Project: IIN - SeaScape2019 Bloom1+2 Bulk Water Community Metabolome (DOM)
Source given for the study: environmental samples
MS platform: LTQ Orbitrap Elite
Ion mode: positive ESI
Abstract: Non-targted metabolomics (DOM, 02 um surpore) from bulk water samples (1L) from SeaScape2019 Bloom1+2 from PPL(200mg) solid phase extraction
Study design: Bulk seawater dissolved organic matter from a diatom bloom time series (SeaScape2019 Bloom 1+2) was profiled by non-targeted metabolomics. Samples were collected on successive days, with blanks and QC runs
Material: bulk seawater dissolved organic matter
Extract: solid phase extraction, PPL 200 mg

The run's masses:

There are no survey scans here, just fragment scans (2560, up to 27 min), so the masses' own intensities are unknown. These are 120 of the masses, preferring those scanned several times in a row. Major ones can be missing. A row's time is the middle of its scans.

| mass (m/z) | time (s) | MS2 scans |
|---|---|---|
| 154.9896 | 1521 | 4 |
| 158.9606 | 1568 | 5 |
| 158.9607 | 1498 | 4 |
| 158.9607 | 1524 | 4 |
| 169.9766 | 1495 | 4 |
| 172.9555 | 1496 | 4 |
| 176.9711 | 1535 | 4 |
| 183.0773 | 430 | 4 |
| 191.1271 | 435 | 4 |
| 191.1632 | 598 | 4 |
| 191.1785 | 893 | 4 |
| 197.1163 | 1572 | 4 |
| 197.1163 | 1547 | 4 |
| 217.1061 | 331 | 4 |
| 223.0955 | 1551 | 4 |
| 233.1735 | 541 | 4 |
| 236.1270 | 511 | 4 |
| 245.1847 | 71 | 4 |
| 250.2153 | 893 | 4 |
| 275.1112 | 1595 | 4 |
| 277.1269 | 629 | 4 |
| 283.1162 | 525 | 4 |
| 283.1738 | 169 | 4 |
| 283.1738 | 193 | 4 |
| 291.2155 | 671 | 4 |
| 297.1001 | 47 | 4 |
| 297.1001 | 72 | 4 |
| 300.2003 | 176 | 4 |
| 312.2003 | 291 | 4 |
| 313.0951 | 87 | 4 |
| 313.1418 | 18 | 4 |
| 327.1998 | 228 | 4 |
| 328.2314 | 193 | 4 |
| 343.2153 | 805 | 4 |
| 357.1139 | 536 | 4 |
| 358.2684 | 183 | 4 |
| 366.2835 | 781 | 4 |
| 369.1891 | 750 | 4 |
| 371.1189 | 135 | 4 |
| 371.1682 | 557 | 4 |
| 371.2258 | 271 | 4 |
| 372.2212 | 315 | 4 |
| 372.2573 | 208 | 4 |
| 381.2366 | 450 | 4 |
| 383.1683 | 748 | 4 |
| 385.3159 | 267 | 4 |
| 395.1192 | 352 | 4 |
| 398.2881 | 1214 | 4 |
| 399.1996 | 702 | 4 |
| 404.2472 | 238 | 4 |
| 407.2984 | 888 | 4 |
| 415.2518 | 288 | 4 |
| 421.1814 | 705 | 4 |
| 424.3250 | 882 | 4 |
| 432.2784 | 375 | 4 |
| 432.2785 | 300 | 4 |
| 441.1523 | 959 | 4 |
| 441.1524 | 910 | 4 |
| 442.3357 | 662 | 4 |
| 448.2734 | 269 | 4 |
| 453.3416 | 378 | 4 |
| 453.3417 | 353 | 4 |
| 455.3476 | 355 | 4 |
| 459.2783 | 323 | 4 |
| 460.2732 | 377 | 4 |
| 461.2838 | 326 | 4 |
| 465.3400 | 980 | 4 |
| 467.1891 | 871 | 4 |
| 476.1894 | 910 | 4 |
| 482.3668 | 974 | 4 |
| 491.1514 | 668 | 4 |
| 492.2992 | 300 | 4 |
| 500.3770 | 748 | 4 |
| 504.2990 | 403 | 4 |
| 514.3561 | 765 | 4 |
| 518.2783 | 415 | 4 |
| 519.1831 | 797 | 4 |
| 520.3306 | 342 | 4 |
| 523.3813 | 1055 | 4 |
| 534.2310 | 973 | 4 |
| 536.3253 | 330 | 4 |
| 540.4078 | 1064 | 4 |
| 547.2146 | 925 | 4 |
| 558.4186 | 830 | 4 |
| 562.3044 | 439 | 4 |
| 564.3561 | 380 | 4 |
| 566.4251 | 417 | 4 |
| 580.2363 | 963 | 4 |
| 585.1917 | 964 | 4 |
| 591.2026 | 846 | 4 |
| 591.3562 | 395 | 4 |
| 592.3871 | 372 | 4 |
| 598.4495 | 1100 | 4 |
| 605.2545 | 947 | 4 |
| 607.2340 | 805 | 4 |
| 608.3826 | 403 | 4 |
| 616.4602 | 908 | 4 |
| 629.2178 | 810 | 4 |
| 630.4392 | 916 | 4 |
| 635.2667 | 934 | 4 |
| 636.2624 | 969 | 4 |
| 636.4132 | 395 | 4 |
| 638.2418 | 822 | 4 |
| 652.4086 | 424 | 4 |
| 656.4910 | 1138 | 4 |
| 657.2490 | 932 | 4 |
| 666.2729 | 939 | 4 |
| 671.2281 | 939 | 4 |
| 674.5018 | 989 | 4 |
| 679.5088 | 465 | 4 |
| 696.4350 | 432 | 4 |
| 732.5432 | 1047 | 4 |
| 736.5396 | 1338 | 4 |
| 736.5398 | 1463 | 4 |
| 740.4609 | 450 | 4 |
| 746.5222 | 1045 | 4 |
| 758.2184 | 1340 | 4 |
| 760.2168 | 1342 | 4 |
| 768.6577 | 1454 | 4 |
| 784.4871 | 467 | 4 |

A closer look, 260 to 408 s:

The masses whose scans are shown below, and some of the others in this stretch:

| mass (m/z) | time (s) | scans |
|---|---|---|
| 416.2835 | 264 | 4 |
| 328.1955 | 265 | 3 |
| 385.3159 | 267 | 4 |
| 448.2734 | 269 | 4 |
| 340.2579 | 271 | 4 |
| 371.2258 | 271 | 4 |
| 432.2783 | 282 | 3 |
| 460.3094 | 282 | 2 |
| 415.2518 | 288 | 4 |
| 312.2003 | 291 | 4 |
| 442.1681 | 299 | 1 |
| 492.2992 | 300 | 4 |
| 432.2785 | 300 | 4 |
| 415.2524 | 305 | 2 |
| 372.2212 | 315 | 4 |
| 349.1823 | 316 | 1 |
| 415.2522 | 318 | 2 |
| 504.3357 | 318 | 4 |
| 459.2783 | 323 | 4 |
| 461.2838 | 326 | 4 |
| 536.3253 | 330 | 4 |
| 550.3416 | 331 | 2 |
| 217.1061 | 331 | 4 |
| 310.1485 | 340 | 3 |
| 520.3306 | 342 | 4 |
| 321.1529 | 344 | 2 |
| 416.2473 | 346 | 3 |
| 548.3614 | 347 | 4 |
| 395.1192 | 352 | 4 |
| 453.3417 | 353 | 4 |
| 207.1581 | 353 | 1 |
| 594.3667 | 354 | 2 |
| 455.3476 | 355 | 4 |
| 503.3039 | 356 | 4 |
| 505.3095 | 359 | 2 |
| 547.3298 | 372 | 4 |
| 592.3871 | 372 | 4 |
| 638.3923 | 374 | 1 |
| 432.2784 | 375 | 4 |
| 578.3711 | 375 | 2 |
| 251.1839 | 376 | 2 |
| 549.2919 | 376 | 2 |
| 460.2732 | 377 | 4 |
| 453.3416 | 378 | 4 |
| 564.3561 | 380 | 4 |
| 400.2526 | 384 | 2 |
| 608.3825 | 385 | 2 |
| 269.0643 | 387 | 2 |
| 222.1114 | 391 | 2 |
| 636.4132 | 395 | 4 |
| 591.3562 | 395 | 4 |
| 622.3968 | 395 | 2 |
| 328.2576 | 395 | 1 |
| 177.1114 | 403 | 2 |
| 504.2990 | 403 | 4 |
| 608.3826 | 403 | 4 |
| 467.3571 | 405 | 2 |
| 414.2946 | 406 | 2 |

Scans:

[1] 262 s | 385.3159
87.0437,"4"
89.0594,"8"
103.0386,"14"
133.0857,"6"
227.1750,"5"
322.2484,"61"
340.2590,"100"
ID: Ranked ion formulas (unconfirmed): C20H41N4O3+, score 0.66. The first would be C20H40N4O3 as [M+H]+. Under C20H41N4O3+: fragment formulas: 340.2590 C18H34N3O3+, 322.2484 C18H32N3O2+, 227.1750 C12H23N2O2+, 103.0386 C4H7O3+. Neutral losses: C2H7N to 340.2590.

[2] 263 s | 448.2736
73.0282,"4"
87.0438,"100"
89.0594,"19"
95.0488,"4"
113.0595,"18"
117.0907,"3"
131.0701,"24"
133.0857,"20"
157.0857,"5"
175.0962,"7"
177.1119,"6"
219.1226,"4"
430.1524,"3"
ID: Best ion formula, uncertain: C18H42NO11+.
Peaks: 219.1226 C10H19O5+; 177.1119 C8H17O4+; 175.0962 C8H15O4+; 157.0857 C8H13O3+; 133.0857 C6H13O3+; 131.0701 C6H11O3+; 113.0595 C6H9O2+; 89.0594 C4H9O2+; 87.0438 C4H7O2+

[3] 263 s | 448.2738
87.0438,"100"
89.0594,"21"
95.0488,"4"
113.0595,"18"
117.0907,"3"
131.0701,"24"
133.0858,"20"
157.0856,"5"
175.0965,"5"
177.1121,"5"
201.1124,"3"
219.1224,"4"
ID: Best ion formula, uncertain: C18H42NO11+.
Peaks: 177.1121 C8H17O4+; 175.0965 C8H15O4+; 157.0856 C8H13O3+; 133.0858 C6H13O3+; 131.0701 C6H11O3+; 113.0595 C6H9O2+; 89.0594 C4H9O2+; 87.0438 C4H7O2+

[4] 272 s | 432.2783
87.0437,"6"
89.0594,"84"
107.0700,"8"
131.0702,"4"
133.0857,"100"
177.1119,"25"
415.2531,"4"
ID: Likely Nonaethylene glycol, OCCOCCOCCOCCOCCOCCOCCOCCOCCO (C18H38O10, [M+NH4]+). Class: Organooxygen compounds.
Possible structures for C18H38O10 [M+NH4]+ (probability): 0.87 Nonaethylene glycol, OCCOCCOCCOCCOCCOCCOCCOCCOCCO; 0.13 not listed
Peaks: 415.2531 C18H39O10+ (NH3 lost); 177.1119 C8H17O4+ (piece *CCOCCOCCOCCO); 133.0857 C6H13O3+ (piece *CCOCCOCCO); 107.0700 C4H11O3+ (piece *OCCOCCO); 89.0594 C4H9O2+ (piece *CCOCCO); 87.0437 C4H7O2+

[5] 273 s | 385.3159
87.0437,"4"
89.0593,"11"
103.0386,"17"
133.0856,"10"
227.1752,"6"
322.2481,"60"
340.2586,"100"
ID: Ranked ion formulas (unconfirmed): C20H41N4O3+, score 0.66. The first would be C20H40N4O3 as [M+H]+. Under C20H41N4O3+: peaks explained: 340.2586 C18H34N3O3+, 322.2481 C18H32N3O2+, 227.1752 C12H23N2O2+, 103.0386 C4H7O3+, 87.0437 C4H7O2+. Neutral losses: C2H7N to 340.2586.

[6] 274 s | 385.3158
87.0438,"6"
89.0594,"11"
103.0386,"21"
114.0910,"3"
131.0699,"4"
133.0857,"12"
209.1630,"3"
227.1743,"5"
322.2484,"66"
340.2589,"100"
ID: Neutral losses: C2H7N to 340.2589. By mass alone: 133.0857 C6H13O3+, 103.0386 C4H7O3+, 89.0594 C4H9O2+, 87.0438 C4H7O2+.

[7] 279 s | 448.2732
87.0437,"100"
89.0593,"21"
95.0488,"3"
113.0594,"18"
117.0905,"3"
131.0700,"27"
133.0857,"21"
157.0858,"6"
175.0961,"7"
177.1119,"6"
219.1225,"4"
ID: Best ion formula, uncertain: C18H42NO11+.
Peaks: 177.1119 C8H17O4+; 175.0961 C8H15O4+; 157.0858 C8H13O3+; 133.0857 C6H13O3+; 131.0700 C6H11O3+; 113.0594 C6H9O2+; 89.0593 C4H9O2+; 87.0437 C4H7O2+

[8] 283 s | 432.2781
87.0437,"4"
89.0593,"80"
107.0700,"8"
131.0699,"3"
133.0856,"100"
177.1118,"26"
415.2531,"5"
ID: Likely Nonaethylene glycol, OCCOCCOCCOCCOCCOCCOCCOCCOCCO (C18H38O10, [M+NH4]+). Class: Organooxygen compounds.
Possible structures for C18H38O10 [M+NH4]+ (probability): 0.88 Nonaethylene glycol, OCCOCCOCCOCCOCCOCCOCCOCCOCCO; 0.12 not listed
Peaks: 415.2531 C18H39O10+ (NH3 lost); 177.1118 C8H17O4+ (piece *CCOCCOCCOCCO); 133.0856 C6H13O3+ (piece *CCOCCOCCO); 107.0700 C4H11O3+ (piece *OCCOCCO); 89.0593 C4H9O2+ (piece *CCOCCO); 87.0437 C4H7O2+

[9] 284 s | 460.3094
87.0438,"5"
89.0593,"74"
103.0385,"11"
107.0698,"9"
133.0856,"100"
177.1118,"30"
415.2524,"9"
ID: [M+NH4]+ of C20H42O10; best candidate, uncertain: PEG-10EO, CCOCCOCCOCCOCCOCCOCCOCCOCCOCCO. Class: Organooxygen compounds.
Possible structures for C20H42O10 [M+NH4]+ (probability): 0.54 PEG-10EO, CCOCCOCCOCCOCCOCCOCCOCCOCCOCCO; 0.46 not listed
Peaks: 415.2524 C18H39O10+ (C2H7N lost); 177.1118 C8H17O4+; 133.0856 C6H13O3+; 107.0698 C4H11O3+; 103.0385 C4H7O3+; 89.0593 C4H9O2+; 87.0438 C4H7O2+

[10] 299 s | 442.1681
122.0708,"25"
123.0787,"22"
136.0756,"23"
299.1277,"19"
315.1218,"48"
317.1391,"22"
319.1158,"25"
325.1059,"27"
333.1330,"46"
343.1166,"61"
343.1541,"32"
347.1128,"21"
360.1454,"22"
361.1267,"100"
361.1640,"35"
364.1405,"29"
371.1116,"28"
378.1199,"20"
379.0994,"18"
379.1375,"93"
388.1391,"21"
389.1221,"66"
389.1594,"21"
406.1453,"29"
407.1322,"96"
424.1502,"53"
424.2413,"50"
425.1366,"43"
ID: Best ion formula, uncertain: C20H28NO10+.
Peaks: 407.1322 C20H23O9+ (H2O + NH3 lost); 389.1221 C20H21O8+ (2 H2O + NH3 lost); 388.1391 C20H22NO7+ (3 H2O lost); 379.1375 C19H23O8+ (CH5NO2 lost); 371.1116 C20H19O7+; 361.1267 C19H21O7+; 343.1166 C19H19O6+; 333.1330 C18H21O6+; 325.1059 C19H17O5+; 319.1158 C17H19O6+; 315.1218 C18H19O5+; 299.1277 C18H19O4+

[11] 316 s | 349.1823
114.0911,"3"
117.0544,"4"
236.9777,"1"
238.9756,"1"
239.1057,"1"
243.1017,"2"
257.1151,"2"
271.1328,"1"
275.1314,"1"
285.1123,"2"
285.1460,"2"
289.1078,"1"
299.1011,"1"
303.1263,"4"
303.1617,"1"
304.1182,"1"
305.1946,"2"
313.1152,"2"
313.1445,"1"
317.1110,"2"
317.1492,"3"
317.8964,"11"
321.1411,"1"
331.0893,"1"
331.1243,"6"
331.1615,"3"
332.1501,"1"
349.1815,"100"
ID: Best ion formula, uncertain: C14H30NaO8+. Another ion of the same compound would help confirm this.

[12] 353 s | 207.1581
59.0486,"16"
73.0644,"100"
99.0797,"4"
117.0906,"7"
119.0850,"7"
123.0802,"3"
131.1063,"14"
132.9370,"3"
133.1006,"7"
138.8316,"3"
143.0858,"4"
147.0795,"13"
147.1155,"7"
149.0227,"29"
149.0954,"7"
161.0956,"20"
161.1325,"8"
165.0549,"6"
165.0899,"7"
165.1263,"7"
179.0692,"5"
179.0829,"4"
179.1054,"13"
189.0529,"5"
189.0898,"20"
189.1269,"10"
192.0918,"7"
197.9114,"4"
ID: C10H23O4+; most likely C10H22O4 as [M+H]+. No structure assigned. Class: Organooxygen compounds.
Possible structures for C10H22O4 [M+H]+ (probability): 0.34 COCC(C)OCC(C)OCC(C)O; 0.06 2-[2-(2-methoxypropoxy)propoxy]propan-1-ol, COC(C)COC(C)COC(C)CO; 0.60 not listed
Peaks: 131.1063 C7H15O2+ (C3H8O2 lost); 119.0850 C9H11+; 117.0906 C6H13O2+ (C4H10O2 lost); 73.0644 C4H9O+; 59.0486 C3H7O+

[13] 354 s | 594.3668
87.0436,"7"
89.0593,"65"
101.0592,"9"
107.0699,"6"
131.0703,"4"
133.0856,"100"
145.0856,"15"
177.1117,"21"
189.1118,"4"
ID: C25H56NO14+; most likely C25H52O14 as [M+NH4]+. No structure assigned. Class: Glycerolipids.
Possible structures for C25H52O14 [M+NH4]+ (probability): 0.07 OCCOCCOCCOCCOCCOCCOCC(O)COCCOCCOCCOCCOCCO (in silico); 0.05 OCCOCCOCCOCCOCCOCCOCCOCCOCCOCCOCCOCC(O)CO (in silico); 0.04 COC(O)COCCOCCOCCOCCOCCOCCOCCOCCOCCOCCOCCO; 0.03 OCCOCCOCCOCCOCCOCCOCCOCC(O)COCCOCCOCCOCCO (in silico); 0.81 not listed
Peaks: 177.1117 C8H17O4+; 145.0856 C7H13O3+; 133.0856 C6H13O3+; 107.0699 C4H11O3+; 101.0592 C5H9O2+; 89.0593 C4H9O2+; 87.0436 C4H7O2+

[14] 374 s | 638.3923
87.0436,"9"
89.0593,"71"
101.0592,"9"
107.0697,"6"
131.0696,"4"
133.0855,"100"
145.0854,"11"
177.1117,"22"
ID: C27H60NO15+; most likely C27H56O15 as [M+NH4]+. No structure assigned. Class: Glycerolipids.
Possible structures for C27H56O15 [M+NH4]+ (probability): 0.11 OCCOCCOCCOCCOCCOCCOCCOCCOCCOCCOCCOCOCCOCCO; 0.10 OCCOCCOCCOCCOCCOCCOCC(O)COCCOCCOCCOCCOCCOCCO (in silico); 0.79 not listed
Peaks: 177.1117 C8H17O4+; 145.0854 C7H13O3+; 133.0855 C6H13O3+; 131.0696 C6H11O3+; 107.0697 C4H11O3+; 101.0592 C5H9O2+; 89.0593 C4H9O2+; 87.0436 C4H7O2+

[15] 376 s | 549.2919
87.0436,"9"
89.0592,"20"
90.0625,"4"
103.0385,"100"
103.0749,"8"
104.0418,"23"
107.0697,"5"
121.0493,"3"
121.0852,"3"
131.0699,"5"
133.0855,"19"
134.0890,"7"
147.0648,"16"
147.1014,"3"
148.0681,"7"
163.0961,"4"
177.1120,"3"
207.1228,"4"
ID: By mass alone: 147.0648 C6H11O4+, 133.0855 C6H13O3+, 131.0699 C6H11O3+, 103.0749 C5H11O2+, 103.0385 C4H7O3+, 89.0592 C4H9O2+, 87.0436 C4H7O2+. Possible markers: 133.0855 (polyethylene glycol unit), 89.0592 (polyethylene glycol unit).

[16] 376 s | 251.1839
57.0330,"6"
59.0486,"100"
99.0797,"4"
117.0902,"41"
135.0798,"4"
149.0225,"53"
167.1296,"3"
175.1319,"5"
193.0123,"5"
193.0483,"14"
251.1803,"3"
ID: C12H27O5+; most likely C12H26O5 as [M+H]+. No structure assigned. Class: Organooxygen compounds.
Possible structures for C12H26O5 [M+H]+ (probability): 0.48 Tetrapropylene glycol, CC(O)COC(C)COC(C)COC(C)CO; 0.07 CC(O)COCC(C)OC(C)COCC(C)O; 0.04 CC(O)COC(C)COCC(C)OCC(C)O; 0.04 1-[2-[2-(2-hydroxypropoxy)propoxy]propoxy]propan-2-ol, CC(O)COCC(C)OCC(C)OCC(C)O; 0.37 not listed
Peaks: 175.1319 C9H19O3+ (C3H8O2 lost); 117.0902 C6H13O2+; 99.0797 C6H11O+; 59.0486 C3H7O+; 57.0330 C3H5O+

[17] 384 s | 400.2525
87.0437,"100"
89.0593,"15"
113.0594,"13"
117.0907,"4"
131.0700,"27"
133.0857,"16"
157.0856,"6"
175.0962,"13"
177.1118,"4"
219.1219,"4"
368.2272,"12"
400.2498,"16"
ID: C17H38NO9+; most likely C17H34O9 as [M+NH4]+. No structure assigned.
Peaks: 400.2498 C17H38NO9+ (precursor); 368.2272 C16H34NO8+ (CH4O lost); 219.1219 C10H19O5+; 175.0962 C8H15O4+; 157.0856 C8H13O3+; 133.0857 C6H13O3+; 131.0700 C6H11O3+; 113.0594 C6H9O2+; 89.0593 C4H9O2+; 87.0437 C4H7O2+

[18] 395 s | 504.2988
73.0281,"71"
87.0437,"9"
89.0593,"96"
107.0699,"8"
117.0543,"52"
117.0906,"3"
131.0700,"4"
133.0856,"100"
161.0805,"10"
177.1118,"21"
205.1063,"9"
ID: C21H46NO12+; most likely C21H42O12 as [M+NH4]+. No structure assigned. Class: Carboxylic acids and derivatives.
Possible structures for C21H42O12 [M+NH4]+ (probability): 0.14 O=C(O)CCOCCOCCOCCOCCOCCOCCOCCOCCOCCO; 0.07 COC(=O)COCCOCCOCCOCCOCCOCCOCCOCCOCCO; 0.79 not listed
Peaks: 205.1063 C9H17O5+; 177.1118 C8H17O4+; 161.0805 C7H13O4+; 133.0856 C6H13O3+; 131.0700 C6H11O3+; 117.0543 C5H9O3+; 107.0699 C4H11O3+; 89.0593 C4H9O2+; 87.0437 C4H7O2+; 73.0281 C3H5O2+

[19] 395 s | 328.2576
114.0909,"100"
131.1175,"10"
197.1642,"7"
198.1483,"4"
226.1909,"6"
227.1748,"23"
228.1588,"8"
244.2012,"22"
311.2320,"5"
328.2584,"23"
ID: C17H34N3O3+; most likely C17H33N3O3 as [M+H]+. No structure assigned. Class: Fatty Acyls.
Possible structures for C17H33N3O3 [M+H]+ (probability): 0.15 CCCCC(=O)NCCCCCC(=O)NCCCCCC(N)=O (in silico); 0.85 not listed
Peaks: 328.2584 C17H34N3O3+ (precursor); 311.2320 C17H31N2O3+ (NH3 lost); 244.2012 C12H26N3O2+ (C5H8O lost); 228.1588 C12H22NO3+; 227.1748 C12H23N2O2+; 226.1909 C12H24N3O+; 198.1483 C11H20NO2+; 197.1642 C11H21N2O+; 131.1175 C6H15N2O+; 114.0909 C6H12NO+

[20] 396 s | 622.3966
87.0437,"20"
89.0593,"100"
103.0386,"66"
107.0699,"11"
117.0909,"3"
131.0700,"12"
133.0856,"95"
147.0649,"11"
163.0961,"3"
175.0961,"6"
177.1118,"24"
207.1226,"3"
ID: C27H60NO14+; most likely C27H56O14 as [M+NH4]+. No structure assigned. Class: Organooxygen compounds.
Peaks: 177.1118 C8H17O4+; 175.0961 C8H15O4+; 147.0649 C6H11O4+; 133.0856 C6H13O3+; 131.0700 C6H11O3+; 107.0699 C4H11O3+; 103.0386 C4H7O3+; 89.0593 C4H9O2+; 87.0437 C4H7O2+

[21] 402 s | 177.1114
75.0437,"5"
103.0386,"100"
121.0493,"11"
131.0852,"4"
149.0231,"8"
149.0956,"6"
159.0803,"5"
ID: C8H17O4+; most likely C8H16O4 as [M+H]+. No structure assigned.
Possible structures for C8H16O4 [M+H]+ (probability): 0.19 (2-butoxyethoxy)acetic acid, CCCCOCCOCC(=O)O; 0.03 2-butoxyethyl 2-hydroxyacetate, CCCCOCCOC(=O)CO; 0.78 not listed
Peaks: 121.0493 C4H9O4+ (C4H8 lost); 103.0386 C4H7O3+ (C4H10O lost); 75.0437 C3H7O2+

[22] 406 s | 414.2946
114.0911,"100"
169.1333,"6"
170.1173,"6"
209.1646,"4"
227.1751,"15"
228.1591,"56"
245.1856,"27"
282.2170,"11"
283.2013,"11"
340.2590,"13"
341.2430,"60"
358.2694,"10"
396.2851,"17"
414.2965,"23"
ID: C21H40N3O5+; most likely C21H39N3O5 as [M+H]+. No structure assigned. Class: Fatty Acyls.
Possible structures for C21H39N3O5 [M+H]+ (probability): 0.19 CCC(=O)NCCCCCC(=O)NCCCCCC(=O)NCCCCCC(=O)O (in silico); 0.81 not listed
Peaks: 414.2965 C21H40N3O5+ (precursor); 396.2851 C21H38N3O4+ (H2O lost); 358.2694 C18H36N3O4+ (C3H4O lost); 341.2430 C18H33N2O4+ (C3H7NO lost); 340.2590 C18H34N3O3+ (C3H6O2 lost); 283.2013 C15H27N2O3+; 282.2170 C15H28N3O2+; 245.1856 C12H25N2O3+; 228.1591 C12H22NO3+; 227.1751 C12H23N2O2+; 209.1646 C12H21N2O+; 170.1173 C9H16NO2+; 169.1333 C9H17N2O+; 114.0911 C6H12NO+

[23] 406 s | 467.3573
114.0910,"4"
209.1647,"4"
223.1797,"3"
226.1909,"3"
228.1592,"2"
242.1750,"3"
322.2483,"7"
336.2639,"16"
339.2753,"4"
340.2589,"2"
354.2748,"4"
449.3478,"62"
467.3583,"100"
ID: C25H47N4O4+; most likely C25H46N4O4 as [M+H]+. No structure assigned.
Possible structures for C25H46N4O4 [M+H]+ (probability): 0.18 O=C1CCCCCCNC(=O)CCCCCNC(=O)CCCCCNC(=O)CCCCCN1 (in silico); 0.82 not listed
Peaks: 467.3583 C25H47N4O4+ (precursor); 449.3478 C25H45N4O3+ (H2O lost); 354.2748 C19H36N3O3+; 339.2753 C18H35N4O2+; 336.2639 C19H34N3O2+; 322.2483 C18H32N3O2+; 242.1750 C13H24NO3+; 226.1909 C12H24N3O+; 223.1797 C13H23N2O+; 209.1647 C12H21N2O+; 114.0910 C6H12NO+

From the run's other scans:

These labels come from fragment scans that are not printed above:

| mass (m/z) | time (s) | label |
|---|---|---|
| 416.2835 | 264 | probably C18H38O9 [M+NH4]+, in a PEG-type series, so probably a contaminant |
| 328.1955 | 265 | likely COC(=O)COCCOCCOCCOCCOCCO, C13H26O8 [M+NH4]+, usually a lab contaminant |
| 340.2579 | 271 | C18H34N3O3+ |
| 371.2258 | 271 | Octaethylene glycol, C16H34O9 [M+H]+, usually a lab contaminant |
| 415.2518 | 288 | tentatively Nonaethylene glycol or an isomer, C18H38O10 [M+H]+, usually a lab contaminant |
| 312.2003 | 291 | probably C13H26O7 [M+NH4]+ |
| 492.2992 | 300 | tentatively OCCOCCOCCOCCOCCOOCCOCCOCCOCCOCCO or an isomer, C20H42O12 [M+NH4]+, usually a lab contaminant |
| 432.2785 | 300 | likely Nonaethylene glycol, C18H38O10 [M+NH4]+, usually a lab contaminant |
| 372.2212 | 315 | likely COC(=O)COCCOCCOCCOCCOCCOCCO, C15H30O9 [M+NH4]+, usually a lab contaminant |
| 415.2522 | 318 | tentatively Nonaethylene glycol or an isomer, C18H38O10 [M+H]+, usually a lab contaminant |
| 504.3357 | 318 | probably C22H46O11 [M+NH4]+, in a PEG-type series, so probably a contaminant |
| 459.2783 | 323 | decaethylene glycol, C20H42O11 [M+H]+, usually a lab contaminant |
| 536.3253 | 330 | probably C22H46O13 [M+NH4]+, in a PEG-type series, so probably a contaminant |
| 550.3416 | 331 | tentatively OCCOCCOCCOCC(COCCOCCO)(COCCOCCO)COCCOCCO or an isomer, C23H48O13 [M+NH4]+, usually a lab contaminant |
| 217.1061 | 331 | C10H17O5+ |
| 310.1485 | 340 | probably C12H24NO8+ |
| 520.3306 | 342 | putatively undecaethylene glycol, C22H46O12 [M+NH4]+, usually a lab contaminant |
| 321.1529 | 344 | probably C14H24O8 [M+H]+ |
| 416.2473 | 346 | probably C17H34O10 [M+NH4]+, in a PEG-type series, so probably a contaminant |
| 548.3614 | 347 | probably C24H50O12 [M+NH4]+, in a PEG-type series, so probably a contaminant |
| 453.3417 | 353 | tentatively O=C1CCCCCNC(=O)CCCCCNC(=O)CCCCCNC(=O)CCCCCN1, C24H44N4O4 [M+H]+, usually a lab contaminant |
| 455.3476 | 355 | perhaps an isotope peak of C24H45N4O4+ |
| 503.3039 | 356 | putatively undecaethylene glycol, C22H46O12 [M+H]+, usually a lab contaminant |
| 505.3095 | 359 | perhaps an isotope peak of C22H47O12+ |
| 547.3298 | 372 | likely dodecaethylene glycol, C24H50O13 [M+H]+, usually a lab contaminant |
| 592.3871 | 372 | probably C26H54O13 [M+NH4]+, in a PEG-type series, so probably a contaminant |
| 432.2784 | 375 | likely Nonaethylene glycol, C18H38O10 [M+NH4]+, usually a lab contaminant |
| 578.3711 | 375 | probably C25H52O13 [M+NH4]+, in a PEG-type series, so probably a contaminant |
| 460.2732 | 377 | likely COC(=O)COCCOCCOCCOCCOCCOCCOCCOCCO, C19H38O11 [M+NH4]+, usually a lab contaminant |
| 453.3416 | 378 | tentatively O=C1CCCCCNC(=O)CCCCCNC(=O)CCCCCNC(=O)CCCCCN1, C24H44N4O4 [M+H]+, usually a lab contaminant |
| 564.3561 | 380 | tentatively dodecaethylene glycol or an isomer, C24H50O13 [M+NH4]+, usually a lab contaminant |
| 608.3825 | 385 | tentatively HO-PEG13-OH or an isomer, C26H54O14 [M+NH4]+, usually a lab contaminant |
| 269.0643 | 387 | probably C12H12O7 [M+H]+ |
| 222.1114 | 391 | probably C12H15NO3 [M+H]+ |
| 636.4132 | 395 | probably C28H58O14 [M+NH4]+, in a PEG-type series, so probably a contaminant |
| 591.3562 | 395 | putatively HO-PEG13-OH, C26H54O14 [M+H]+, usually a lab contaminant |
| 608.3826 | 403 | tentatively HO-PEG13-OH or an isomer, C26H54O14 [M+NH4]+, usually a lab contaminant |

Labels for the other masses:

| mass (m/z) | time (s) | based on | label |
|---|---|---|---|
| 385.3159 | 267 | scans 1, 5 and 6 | no label |
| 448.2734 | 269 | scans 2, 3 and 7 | tentatively C18H42NO11+, in a PEG-type series, so probably a contaminant |
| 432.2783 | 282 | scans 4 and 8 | likely Nonaethylene glycol, C18H38O10 [M+NH4]+, usually a lab contaminant |
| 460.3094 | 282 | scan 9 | tentatively PEG-10EO, C20H42O10 [M+NH4]+, usually a lab contaminant |
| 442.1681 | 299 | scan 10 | tentatively C20H28NO10+ |
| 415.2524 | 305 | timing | probably [M+H]+ of the molecule that gives 432.2785 (likely Nonaethylene glycol), usually a lab contaminant |
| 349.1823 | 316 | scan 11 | tentatively C14H30NaO8+ |
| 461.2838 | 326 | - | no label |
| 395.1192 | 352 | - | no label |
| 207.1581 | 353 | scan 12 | probably C10H22O4 [M+H]+ |
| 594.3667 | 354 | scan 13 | probably C25H52O14 [M+NH4]+ |
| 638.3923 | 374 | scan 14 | probably C27H56O15 [M+NH4]+ |
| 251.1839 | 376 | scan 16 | probably C12H26O5 [M+H]+ |
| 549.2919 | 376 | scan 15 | no label |
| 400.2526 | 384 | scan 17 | probably C17H34O9 [M+NH4]+ |
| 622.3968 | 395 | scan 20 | probably C27H56O14 [M+NH4]+, in a PEG-type series, so probably a contaminant |
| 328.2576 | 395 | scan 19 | probably C17H33N3O3 [M+H]+ |
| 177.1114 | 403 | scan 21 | probably C8H16O4 [M+H]+ |
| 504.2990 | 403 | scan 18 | probably C21H42O12 [M+NH4]+, in a PEG-type series, so probably a contaminant |
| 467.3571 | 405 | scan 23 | probably C25H46N4O4 [M+H]+ |
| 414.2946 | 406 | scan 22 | probably C21H39N3O5 [M+H]+ |

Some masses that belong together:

- At 300 s, 2 masses probably come from one molecule, likely Nonaethylene glycol (C18H38O10), usually a lab contaminant: 432.2785 [M+NH4]+ and 415.2524 [M+H]+.